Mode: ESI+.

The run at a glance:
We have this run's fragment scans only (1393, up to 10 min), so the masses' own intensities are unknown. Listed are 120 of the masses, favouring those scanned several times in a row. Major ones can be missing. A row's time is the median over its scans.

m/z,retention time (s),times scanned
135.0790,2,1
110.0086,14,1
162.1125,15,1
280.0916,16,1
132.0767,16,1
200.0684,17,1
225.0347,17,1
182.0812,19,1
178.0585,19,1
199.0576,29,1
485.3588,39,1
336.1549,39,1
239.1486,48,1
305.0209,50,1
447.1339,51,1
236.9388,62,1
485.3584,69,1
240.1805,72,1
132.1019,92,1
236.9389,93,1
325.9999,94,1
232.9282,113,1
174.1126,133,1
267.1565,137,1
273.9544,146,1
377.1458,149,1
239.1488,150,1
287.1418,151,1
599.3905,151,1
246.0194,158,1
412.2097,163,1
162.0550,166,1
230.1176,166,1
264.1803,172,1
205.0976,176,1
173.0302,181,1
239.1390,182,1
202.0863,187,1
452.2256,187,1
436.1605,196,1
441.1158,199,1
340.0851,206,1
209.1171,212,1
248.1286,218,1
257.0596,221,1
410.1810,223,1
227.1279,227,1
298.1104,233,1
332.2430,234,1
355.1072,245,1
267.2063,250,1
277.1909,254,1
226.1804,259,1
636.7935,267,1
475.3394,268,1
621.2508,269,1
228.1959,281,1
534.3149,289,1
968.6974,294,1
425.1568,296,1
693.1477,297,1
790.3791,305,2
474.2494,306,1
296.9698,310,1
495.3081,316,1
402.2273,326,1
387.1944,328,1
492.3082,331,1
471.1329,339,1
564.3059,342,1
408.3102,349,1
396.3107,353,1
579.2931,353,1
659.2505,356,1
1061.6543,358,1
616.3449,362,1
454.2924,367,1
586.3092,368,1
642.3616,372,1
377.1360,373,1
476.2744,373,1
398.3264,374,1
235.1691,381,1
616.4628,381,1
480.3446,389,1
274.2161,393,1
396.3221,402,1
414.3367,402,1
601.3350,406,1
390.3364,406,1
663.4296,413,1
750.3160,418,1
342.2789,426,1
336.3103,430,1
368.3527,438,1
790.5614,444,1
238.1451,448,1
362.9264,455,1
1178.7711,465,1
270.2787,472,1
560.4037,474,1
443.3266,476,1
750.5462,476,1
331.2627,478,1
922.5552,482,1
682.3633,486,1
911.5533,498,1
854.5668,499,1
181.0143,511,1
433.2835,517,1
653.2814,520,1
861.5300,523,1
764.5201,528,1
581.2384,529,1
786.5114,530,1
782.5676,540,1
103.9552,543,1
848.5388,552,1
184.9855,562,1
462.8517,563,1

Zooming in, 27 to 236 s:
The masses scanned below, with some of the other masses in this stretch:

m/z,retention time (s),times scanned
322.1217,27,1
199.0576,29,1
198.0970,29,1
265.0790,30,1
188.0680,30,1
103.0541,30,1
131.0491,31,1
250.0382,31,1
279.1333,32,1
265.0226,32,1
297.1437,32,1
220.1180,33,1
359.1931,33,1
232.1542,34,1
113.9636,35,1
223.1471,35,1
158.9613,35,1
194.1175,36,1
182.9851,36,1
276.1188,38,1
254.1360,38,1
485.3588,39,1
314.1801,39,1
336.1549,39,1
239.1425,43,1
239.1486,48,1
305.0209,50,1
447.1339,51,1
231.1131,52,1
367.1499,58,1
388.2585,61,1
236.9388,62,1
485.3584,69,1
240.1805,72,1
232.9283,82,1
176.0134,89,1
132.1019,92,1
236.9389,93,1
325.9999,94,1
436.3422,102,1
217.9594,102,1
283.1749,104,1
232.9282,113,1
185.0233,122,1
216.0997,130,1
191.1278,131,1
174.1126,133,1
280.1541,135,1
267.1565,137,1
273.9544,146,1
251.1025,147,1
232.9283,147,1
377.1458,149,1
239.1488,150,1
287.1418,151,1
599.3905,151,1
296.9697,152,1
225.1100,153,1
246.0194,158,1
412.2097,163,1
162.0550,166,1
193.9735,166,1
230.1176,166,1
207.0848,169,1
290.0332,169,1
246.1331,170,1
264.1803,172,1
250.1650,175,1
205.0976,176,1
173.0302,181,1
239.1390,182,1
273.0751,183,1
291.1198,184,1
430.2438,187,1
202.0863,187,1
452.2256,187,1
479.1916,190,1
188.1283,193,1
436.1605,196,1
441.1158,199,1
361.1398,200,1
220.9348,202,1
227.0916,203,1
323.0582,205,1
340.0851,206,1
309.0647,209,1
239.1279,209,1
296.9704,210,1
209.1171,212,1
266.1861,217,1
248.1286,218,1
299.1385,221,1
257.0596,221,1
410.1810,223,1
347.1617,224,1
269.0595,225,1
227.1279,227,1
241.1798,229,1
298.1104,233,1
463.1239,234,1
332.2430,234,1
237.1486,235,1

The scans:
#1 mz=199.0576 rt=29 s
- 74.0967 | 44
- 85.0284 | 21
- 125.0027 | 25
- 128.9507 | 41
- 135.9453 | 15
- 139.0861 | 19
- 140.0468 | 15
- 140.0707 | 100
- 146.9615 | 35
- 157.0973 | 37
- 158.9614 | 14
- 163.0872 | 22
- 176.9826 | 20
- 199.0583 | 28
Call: Fragments with one fitting formula: 85.0284 C4H5O2+.

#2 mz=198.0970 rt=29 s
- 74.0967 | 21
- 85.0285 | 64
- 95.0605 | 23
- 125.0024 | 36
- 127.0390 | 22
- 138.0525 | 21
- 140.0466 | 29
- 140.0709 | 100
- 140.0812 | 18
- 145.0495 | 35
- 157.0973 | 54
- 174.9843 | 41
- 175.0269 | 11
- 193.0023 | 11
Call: Ion formula probably C6H16NO6+. This scan alone may not settle the call. Some main peaks are unassigned, so the spectrum may be mixed.

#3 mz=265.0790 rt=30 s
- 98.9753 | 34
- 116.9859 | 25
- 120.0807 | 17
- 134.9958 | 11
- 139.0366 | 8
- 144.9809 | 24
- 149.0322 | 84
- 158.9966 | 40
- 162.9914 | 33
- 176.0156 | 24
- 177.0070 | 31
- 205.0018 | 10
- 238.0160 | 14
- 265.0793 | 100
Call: Peaks explained: 149.0322 C5H6N2NaO2+, 139.0366 C5H8NaO3+, 120.0807 C8H10N+. [M+Na]+ of C10H14N2O5, probably Thymidine, Cc1cn(C2CC(O)C(CO)O2)c(=O)[nH]c1=O.

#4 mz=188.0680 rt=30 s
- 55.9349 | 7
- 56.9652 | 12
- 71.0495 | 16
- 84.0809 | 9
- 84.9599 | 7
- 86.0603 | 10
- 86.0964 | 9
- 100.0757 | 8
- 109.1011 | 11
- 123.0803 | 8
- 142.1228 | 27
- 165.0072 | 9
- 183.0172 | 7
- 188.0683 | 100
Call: The ion is C9H11NNaO2+. Another ion of the same compound would help confirm this.

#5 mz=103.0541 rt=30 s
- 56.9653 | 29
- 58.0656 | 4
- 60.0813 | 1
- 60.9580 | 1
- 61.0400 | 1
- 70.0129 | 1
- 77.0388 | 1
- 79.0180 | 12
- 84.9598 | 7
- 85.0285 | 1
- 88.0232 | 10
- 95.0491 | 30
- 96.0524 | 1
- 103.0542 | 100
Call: Ion formula probably C8H7+. Possibly formed in the source.

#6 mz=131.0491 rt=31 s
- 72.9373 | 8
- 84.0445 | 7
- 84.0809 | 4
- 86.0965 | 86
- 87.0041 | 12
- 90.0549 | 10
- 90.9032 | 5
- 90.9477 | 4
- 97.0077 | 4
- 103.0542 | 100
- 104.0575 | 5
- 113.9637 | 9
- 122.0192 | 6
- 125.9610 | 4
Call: Losses from the precursor: CO to 103.0542. Fragments with one fitting formula: 103.0542 C8H7+.

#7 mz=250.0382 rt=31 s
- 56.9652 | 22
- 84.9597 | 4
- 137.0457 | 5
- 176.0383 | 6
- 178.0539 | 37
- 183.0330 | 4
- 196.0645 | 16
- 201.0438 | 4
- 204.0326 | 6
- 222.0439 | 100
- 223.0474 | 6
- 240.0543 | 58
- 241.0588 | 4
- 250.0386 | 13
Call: Probably not a sample metabolite as such: calcium adduct ion, CaC10H12NO4+. Confidence 0.94.

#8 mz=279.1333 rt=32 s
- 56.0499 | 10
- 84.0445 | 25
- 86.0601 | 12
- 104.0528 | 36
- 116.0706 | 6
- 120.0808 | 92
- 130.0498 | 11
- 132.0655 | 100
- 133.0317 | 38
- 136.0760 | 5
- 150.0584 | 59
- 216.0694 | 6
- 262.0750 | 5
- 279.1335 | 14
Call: Fragment formulas: 132.0655 C5H10NO3+, 120.0808 C8H10N+, 84.0445 C4H6NO+. Likely NC(Cc1ccccc1)C(=O)N1CC(O)CC1C(=O)O or a close isomer (C14H18N2O4, [M+H]+). Confidence 0.76. Class: Carboxylic acids and derivatives.

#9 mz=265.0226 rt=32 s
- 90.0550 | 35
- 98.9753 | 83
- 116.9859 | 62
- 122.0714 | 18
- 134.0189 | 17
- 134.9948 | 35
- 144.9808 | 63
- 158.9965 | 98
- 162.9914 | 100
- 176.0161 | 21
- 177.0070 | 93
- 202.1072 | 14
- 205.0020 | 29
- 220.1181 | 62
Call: Probably not a sample metabolite as such: calcium adduct ion, CaC7H13O8+. This scan alone may not settle the call. Confidence 0.90.

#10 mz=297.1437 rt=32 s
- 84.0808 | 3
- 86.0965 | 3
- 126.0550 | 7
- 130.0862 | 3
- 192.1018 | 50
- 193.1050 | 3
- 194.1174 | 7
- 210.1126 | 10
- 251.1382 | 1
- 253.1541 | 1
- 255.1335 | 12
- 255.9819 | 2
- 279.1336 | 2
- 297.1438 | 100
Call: Losses from the precursor: C2H2O to 255.1335. Fragment formulas: 255.1335 C12H19N2O4+, 192.1018 C11H14NO2+. Likely formula C14H20N2O5 ([M+H]+, ion C14H21N2O5+). Confidence 0.86. Class: Carboxylic acids and derivatives.
Chance of each structure for C14H20N2O5 [M+H]+: CC(=O)NC(CCCCn1cc(O)c(=O)cc1C)C(=O)O (in silico), p=10%; CC(=O)NC(CCCCn1ccc(=O)c(O)c1C)C(=O)O (in silico), p=5%; CC(=O)NC(CCCCNCC(=O)c1ccco1)C(=O)O (in silico), p=3%; not listed, p=82%

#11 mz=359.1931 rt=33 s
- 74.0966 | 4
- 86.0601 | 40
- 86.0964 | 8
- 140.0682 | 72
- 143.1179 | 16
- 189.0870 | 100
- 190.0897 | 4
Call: Likely formula C15H26N4O6 ([M+H]+, ion C15H27N4O6+). Confidence 0.96. Class: Carboxylic acids and derivatives.
Chance of each structure for C15H26N4O6 [M+H]+: CC(C)CC(NC(=O)CN)C(=O)N1CC(O)CC1C(=O)NCC(=O)O (in silico), p=10%; CCC(C)C(NC(=O)CN)C(=O)N1CC(O)CC1C(=O)NCC(=O)O (in silico), p=4%; not listed, p=86%

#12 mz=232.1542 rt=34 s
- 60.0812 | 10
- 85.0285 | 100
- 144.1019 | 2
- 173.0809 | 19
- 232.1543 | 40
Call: Fragments: 173.0809 C8H13O4+, 85.0285 C4H5O2+, 60.0812 C3H10N+. acylcarnitine; CAR 4:0; C11H21NO4; [M+H]+.

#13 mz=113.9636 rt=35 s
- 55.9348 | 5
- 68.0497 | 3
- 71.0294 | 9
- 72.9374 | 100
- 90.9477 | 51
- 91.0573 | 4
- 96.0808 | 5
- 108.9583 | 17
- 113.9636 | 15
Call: Probably not a sample metabolite as such: iron adduct ion, FeC2H4NO+. Confidence 0.97.

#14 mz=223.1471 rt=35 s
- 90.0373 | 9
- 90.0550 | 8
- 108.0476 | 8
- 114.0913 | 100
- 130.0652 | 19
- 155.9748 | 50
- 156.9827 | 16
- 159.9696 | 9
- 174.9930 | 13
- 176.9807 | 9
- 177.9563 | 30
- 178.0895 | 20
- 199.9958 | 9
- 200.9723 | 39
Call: Losses from the precursor: C2H7N to 178.0895. Fragments with one fitting formula: 90.0550 C3H8NO2+.

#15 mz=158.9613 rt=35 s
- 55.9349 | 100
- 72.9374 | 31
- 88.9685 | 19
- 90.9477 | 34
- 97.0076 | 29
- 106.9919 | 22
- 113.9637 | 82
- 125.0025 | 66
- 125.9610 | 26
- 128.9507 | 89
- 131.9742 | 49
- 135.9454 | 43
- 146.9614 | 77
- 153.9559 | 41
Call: Likely salt cluster ion. Confidence 0.80.

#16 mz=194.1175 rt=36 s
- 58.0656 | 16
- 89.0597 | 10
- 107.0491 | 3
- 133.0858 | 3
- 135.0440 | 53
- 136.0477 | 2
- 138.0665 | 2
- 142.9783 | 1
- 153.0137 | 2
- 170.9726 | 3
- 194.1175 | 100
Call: Losses from the precursor: C3H9N to 135.0440. Peaks explained: 135.0440 C8H7O2+, 58.0656 C3H8N+. [M]+ of C11H16NO2; best candidate, uncertain: (4-carboxyphenyl)methyl-trimethylazanium, C[N+](C)(C)Cc1ccc(C(=O)O)cc1. Confidence 0.55.
Chance of each structure for C11H16NO2 [M]+: (4-carboxyphenyl)methyl-trimethylazanium, C[N+](C)(C)Cc1ccc(C(=O)O)cc1, p=55%; (3-carboxyphenyl)methyl-trimethylazanium, C[N+](C)(C)Cc1cccc(C(=O)O)c1, p=6%; not listed, p=39%

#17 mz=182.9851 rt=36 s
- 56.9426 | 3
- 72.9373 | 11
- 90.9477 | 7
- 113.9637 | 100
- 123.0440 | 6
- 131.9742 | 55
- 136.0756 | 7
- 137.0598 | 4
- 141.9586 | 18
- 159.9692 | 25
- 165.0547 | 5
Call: Likely inorganic or metal-containing ion. Confidence 0.80.

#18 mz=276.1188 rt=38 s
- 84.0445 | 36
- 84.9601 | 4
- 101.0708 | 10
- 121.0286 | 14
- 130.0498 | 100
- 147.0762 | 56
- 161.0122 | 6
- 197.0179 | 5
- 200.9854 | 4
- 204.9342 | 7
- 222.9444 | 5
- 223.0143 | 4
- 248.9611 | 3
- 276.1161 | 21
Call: Appears at about the same time as scan 12, and together they fit one molecule, C11H21NO4, as [M+H]+ there and [M+2Na-H]+ here. Going by this scan only: Fragments: 147.0762 C5H11N2O3+, 130.0498 C5H8NO3+, 121.0286 C7H5O2+, 84.0445 C4H6NO+. The ion is C10H18N3O6+. Confidence 1.00. Class: Carboxylic acids and derivatives.

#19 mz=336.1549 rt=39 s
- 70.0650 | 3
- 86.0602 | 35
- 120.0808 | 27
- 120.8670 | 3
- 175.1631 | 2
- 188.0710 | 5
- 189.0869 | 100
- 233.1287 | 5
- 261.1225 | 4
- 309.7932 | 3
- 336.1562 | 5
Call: Assigned product ions: 189.0869 C7H13N2O4+, 188.0710 C11H10NO2+, 120.0808 C8H10N+, 86.0602 C4H8NO+. Likely formula C16H21N3O5 ([M+H]+, ion C16H22N3O5+). Confidence 1.00. Class: Carboxylic acids and derivatives.
Chance of each structure for C16H21N3O5 [M+H]+: NC(Cc1ccccc1)C(=O)N1CC(O)CC1C(=O)NCC(=O)O (in silico), p=22%; not listed, p=78%

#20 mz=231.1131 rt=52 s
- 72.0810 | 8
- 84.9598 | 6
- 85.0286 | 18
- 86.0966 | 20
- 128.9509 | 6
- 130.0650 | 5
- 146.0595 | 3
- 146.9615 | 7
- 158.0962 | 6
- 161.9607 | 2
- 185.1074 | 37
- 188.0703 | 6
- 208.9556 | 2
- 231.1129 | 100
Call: Assigned ions: 188.0703 C11H10NO2+, 185.1074 C12H13N2+, 158.0962 C11H12N+, 130.0650 C9H8N+, 85.0286 C4H5O2+, 72.0810 C4H10N+. Ion formula probably C13H15N2O2+. Confidence 0.86.
Chance of each structure for C13H14N2O2 [M+H]+: Tetrahydroharman-3-carboxylic acid, CC1NC(C(=O)O)Cc2c1[nH]c1ccccc21, p=28%; not listed, p=72%

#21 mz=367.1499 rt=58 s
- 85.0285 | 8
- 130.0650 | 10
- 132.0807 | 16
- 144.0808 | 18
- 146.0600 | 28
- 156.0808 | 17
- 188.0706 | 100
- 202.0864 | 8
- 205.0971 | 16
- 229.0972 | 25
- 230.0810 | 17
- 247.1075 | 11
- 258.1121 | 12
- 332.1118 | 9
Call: Assigned product ions: 229.0972 C13H13N2O2+, 188.0706 C11H10NO2+, 146.0600 C9H8NO+, 144.0808 C10H10N+. Formula C17H22N2O7, ion [M+H]+. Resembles 1-beta-D-Glucopyranosyl-L-tryptophan (NC(Cc1cn(C2OC(CO)C(O)C(O)C2O)c2ccccc12)C(=O)O) but not peak for peak; possibly an isomer.

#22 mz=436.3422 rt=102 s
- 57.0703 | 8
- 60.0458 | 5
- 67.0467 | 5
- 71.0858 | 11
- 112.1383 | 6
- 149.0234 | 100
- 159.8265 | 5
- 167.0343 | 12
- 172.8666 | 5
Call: Assigned ions: 167.0343 C8H7O4+, 149.0234 C8H5O3+, 71.0858 C5H11+, 57.0703 C4H9+. Likely formula C26H42O4 ([M+NH4]+, ion C26H46NO4+). Confidence 0.91. Class: Benzene and substituted derivatives.
Chance of each structure for C26H42O4 [M+NH4]+: Dinonyl phthalate, CCCCCCCCCOC(=O)c1ccccc1C(=O)OCCCCCCCCC, p=11%; Octyl decyl phthalate, CCCCCCCCCCOC(=O)c1ccccc1C(=O)OCCCCCCCC, p=5%; 1-O-heptyl 2-O-undecyl benzene-1,2-dicarboxylate, CCCCCCCCCCCOC(=O)c1ccccc1C(=O)OCCCCCCC, p=4%; bis(2-ethylheptyl) benzene-1,2-dicarboxylate, CCCCCC(CC)COC(=O)c1ccccc1C(=O)OCC(CC)CCCCC, p=3%; not listed, p=77%

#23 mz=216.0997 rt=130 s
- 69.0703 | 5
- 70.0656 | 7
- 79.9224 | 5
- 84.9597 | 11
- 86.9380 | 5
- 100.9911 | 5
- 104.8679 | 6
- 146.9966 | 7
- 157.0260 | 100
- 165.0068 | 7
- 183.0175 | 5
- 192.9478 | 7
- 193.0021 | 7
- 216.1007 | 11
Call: The ion is C11H15NNaO2+. Another ion of the same compound would help confirm this. Confidence 0.98.

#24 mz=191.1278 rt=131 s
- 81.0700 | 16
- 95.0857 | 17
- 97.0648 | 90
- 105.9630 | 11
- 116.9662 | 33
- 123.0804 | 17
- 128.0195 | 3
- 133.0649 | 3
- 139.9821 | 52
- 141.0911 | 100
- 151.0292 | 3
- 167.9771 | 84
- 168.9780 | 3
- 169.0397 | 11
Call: Fragments: 141.0911 C8H13O2+, 97.0648 C6H9O+. Likely formula C9H18O4 ([M+H]+, ion C9H19O4+). Confidence 0.95.

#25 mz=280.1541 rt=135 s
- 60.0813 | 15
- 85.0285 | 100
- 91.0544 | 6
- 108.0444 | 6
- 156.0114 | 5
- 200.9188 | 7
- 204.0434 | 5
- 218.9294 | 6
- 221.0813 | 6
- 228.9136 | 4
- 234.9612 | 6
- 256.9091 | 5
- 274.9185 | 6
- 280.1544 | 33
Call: Peaks explained: 85.0285 C4H5O2+, 60.0813 C3H10N+. Ion formula probably C15H22NO4+. Confidence 0.86.

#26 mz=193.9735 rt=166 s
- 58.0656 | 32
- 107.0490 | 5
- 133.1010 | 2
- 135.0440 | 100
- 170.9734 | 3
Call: Unassigned.

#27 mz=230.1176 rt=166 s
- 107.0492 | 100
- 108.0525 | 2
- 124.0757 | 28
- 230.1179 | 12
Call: Assigned ions: 124.0757 C7H10NO+, 107.0492 C7H7O+. The ion is C14H16NO2+. Confidence 0.98.

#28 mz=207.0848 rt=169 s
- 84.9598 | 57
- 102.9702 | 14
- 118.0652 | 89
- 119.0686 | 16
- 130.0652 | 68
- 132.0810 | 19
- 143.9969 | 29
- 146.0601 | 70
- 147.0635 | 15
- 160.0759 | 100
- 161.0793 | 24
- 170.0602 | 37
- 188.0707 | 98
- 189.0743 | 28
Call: [M+H]+ of C11H11NO3; best candidate, uncertain: Indolelactic acid, O=C(O)C(O)Cc1c[nH]c2ccccc12. What was isolated is the M+1 isotope of that ion. Confidence 0.66.

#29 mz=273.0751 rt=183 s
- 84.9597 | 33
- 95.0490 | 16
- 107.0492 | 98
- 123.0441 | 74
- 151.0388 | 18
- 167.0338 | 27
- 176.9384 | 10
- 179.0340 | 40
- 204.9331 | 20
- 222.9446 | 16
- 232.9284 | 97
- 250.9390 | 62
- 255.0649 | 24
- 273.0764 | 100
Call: Peaks explained: 123.0441 C7H7O2+, 107.0492 C7H7O+. Likely formula C15H12O5 ([M+H]+, ion C15H13O5+). Confidence 0.95. Class: Isoflavonoids.
Chance of each structure for C15H12O5 [M+H]+: BIDD:ER0071, O=C1c2c(O)cc(O)cc2OCC1c1ccc(O)cc1, p=59%; 6-Hydroxydihydrodaidzein, O=C1c2cc(O)c(O)cc2OCC1c1ccc(O)cc1, p=4%; not listed, p=37%

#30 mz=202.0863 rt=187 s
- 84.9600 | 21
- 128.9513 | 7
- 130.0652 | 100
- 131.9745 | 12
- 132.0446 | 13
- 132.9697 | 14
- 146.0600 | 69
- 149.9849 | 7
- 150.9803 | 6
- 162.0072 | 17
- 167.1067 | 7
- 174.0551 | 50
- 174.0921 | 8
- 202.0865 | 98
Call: Assigned ions: 174.0551 C10H8NO2+, 146.0600 C9H8NO+, 132.0446 C8H6NO+, 130.0652 C9H8N+. The ion is C12H12NO2+. Confidence 0.99.

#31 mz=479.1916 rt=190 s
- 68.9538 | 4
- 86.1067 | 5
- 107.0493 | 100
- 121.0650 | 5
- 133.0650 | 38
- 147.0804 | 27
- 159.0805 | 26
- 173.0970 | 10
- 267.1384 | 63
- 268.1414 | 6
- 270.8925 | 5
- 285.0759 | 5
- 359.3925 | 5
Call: Peaks explained: 267.1384 C18H19O2+, 173.0970 C12H13O+, 159.0805 C11H11O+, 147.0804 C10H11O+, 133.0650 C9H9O+, 107.0493 C7H7O+. Likely formula C24H30O10 ([M+H]+, ion C24H31O10+). Confidence 0.94. Class: Lignan glycosides.
Chance of each structure for C24H30O10 [M+H]+: Enterodiol glucuronide, O=C(O)C1OC(Oc2cccc(CC(CO)C(CO)Cc3cccc(O)c3)c2)C(O)C(O)C1O, p=11%; not listed, p=89%

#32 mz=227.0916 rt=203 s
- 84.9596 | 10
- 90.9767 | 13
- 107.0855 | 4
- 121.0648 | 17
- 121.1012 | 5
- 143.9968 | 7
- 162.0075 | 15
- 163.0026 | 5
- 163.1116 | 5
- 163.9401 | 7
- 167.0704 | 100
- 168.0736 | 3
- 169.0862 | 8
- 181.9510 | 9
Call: Losses from the precursor: C2H4O2 to 167.0704. Likely formula C11H14O5 ([M+H]+, ion C11H15O5+). This scan alone may not settle the call. Confidence 0.82.

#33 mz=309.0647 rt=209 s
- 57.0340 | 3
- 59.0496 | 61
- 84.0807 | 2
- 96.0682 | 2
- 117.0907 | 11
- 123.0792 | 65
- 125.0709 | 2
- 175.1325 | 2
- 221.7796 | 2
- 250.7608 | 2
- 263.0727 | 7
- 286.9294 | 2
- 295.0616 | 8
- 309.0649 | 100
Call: Ion formula probably C12H13N4O4S+. Another ion of the same compound would help confirm this. Confidence 0.53.

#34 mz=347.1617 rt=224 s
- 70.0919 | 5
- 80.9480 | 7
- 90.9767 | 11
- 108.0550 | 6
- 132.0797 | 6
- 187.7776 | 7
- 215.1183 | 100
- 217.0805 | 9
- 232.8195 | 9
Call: Ion formula probably C18H23N2O5+. This scan alone may not settle the call. Confidence 0.76.

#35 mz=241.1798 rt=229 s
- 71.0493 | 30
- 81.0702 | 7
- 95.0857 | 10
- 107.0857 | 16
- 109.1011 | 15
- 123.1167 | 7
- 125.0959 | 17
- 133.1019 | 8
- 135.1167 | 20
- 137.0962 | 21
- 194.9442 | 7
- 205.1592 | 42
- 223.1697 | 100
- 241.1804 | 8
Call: Peaks explained: 223.1697 C14H23O2+, 205.1592 C14H21O+, 71.0493 C4H7O+. Likely formula C14H24O3 ([M+H]+, ion C14H25O3+). Confidence 0.73.

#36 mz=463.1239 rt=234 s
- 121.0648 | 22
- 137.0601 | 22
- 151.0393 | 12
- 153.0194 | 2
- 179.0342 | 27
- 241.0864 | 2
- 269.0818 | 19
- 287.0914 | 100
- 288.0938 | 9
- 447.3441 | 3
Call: The ion is C22H23O11+. Confidence 0.99.

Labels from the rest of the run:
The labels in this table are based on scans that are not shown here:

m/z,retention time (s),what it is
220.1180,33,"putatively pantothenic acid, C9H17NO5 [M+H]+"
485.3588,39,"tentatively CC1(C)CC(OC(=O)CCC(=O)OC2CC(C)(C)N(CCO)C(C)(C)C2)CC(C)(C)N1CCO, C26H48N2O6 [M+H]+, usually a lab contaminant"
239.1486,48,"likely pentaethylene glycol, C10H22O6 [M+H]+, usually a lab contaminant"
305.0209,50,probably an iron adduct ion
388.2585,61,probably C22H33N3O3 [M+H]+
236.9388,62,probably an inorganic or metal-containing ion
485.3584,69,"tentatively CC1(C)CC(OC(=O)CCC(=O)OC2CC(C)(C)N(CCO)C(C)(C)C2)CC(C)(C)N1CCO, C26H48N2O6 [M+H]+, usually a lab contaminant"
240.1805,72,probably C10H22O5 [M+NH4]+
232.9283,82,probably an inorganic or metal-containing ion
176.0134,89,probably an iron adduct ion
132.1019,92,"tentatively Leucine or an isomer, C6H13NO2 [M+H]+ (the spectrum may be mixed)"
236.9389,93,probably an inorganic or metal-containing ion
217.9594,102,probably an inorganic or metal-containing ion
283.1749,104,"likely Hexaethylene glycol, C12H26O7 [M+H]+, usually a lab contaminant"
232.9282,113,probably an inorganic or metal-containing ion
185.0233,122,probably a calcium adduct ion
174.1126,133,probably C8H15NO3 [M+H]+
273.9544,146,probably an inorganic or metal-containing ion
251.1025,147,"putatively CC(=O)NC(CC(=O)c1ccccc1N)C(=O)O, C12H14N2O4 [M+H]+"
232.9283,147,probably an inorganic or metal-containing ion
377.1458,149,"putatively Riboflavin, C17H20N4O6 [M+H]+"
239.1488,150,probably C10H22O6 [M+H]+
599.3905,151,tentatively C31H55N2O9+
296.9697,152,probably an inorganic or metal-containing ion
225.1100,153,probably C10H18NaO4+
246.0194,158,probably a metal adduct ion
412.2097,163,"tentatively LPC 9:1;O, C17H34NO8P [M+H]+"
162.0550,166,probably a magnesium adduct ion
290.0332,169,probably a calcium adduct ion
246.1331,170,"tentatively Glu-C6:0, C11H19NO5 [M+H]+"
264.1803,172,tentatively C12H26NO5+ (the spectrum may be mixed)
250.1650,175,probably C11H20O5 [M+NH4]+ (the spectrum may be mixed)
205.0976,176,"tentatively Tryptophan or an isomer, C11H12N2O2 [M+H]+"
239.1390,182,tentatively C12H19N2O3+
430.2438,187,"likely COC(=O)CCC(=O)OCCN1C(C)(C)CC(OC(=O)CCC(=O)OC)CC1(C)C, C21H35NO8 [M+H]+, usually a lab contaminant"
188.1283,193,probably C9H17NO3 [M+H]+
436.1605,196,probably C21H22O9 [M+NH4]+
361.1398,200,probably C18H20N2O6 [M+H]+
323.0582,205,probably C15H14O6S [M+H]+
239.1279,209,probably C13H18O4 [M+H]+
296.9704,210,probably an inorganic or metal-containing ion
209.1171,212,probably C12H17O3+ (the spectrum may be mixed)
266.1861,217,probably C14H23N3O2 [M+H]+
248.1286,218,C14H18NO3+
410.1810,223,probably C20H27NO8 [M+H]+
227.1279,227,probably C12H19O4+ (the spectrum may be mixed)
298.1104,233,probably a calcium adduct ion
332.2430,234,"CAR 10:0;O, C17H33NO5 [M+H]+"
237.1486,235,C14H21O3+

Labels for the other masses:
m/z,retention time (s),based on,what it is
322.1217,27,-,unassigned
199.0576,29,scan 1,unassigned
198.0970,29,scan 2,tentatively C6H16NO6+ (the spectrum may be mixed)
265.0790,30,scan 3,"likely Thymidine, C10H14N2O5 [M+Na]+"
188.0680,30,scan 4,probably C9H11NNaO2+
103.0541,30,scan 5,tentatively C8H7+
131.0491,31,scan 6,unassigned
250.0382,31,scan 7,probably a calcium adduct ion
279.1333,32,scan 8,"likely NC(Cc1ccccc1)C(=O)N1CC(O)CC1C(=O)O or an isomer, C14H18N2O4 [M+H]+"
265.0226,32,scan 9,probably a calcium adduct ion
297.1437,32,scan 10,probably C14H20N2O5 [M+H]+
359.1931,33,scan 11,probably C15H26N4O6 [M+H]+
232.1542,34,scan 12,"CAR 4:0, C11H21NO4 [M+H]+"
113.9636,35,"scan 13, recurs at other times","probably an iron adduct ion (perhaps background, or a peak's tail)"
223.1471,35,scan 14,unassigned
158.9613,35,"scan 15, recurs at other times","probably a salt cluster ion (perhaps background, or a peak's tail)"
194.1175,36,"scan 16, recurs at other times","tentatively (4-carboxyphenyl)methyl-trimethylazanium, C11H16NO2 [M]+, usually a lab contaminant (perhaps background, or a peak's tail)"
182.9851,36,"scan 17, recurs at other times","probably an inorganic or metal-containing ion (perhaps background, or a peak's tail)"
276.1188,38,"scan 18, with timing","C10H18N3O6+, though it may just be [M+2Na-H]+ of the molecule that gives 232.1542 (CAR 4:0)"
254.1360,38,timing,probably [M+Na]+ of the molecule that gives 232.1542 (CAR 4:0)
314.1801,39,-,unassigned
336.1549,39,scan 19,probably C16H21N3O5 [M+H]+
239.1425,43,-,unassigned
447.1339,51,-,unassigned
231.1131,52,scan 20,tentatively C13H15N2O2+
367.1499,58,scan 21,"tentatively 1-beta-D-Glucopyranosyl-L-tryptophan or an isomer, C17H22N2O7 [M+H]+"
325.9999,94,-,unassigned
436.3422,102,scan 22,probably C26H42O4 [M+NH4]+
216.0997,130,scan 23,probably C11H15NNaO2+
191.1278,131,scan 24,probably C9H18O4 [M+H]+
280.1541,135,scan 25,tentatively C15H22NO4+
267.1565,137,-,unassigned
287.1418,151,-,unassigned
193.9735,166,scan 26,unassigned
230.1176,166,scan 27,C14H16NO2+
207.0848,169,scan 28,perhaps an isotope peak of C11H12NO3+
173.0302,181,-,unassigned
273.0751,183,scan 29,probably C15H12O5 [M+H]+
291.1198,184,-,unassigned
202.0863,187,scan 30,C12H12NO2+
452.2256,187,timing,"probably [M+Na]+ of the molecule that gives 430.2438 (C21H35NO8), usually a lab contaminant"
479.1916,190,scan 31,probably C24H30O10 [M+H]+
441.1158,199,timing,probably [M+Na]+ of the molecule that gives 436.1605 (C21H22O9)
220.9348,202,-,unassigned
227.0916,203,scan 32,probably C11H14O5 [M+H]+
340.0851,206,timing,probably [M+NH4]+ of the molecule that gives 323.0582 (C15H14O6S)
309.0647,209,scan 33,tentatively C12H13N4O4S+
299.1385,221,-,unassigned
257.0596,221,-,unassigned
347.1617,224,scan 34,tentatively C18H23N2O5+
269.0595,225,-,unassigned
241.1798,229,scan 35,probably C14H24O3 [M+H]+
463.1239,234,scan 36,C22H23O11+

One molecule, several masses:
- At 34 s, 2 masses probably come from one molecule, CAR 4:0 (C11H21NO4): 232.1542 [M+H]+ and 254.1360 [M+Na]+.
- At 187 s, 2 masses probably come from one molecule, likely COC(=O)CCC(=O)OCCN1C(C)(C)CC(OC(=O)CCC(=O)OC)CC1(C)C (C21H35NO8), usually a lab contaminant: 430.2438 [M+H]+ and 452.2256 [M+Na]+.
- At 196 s, 2 masses probably come from one molecule, C21H22O9: 436.1605 [M+NH4]+ and 441.1158 [M+Na]+.
- At 205 s, 2 masses probably come from one molecule, C15H14O6S: 323.0582 [M+H]+ and 340.0851 [M+NH4]+.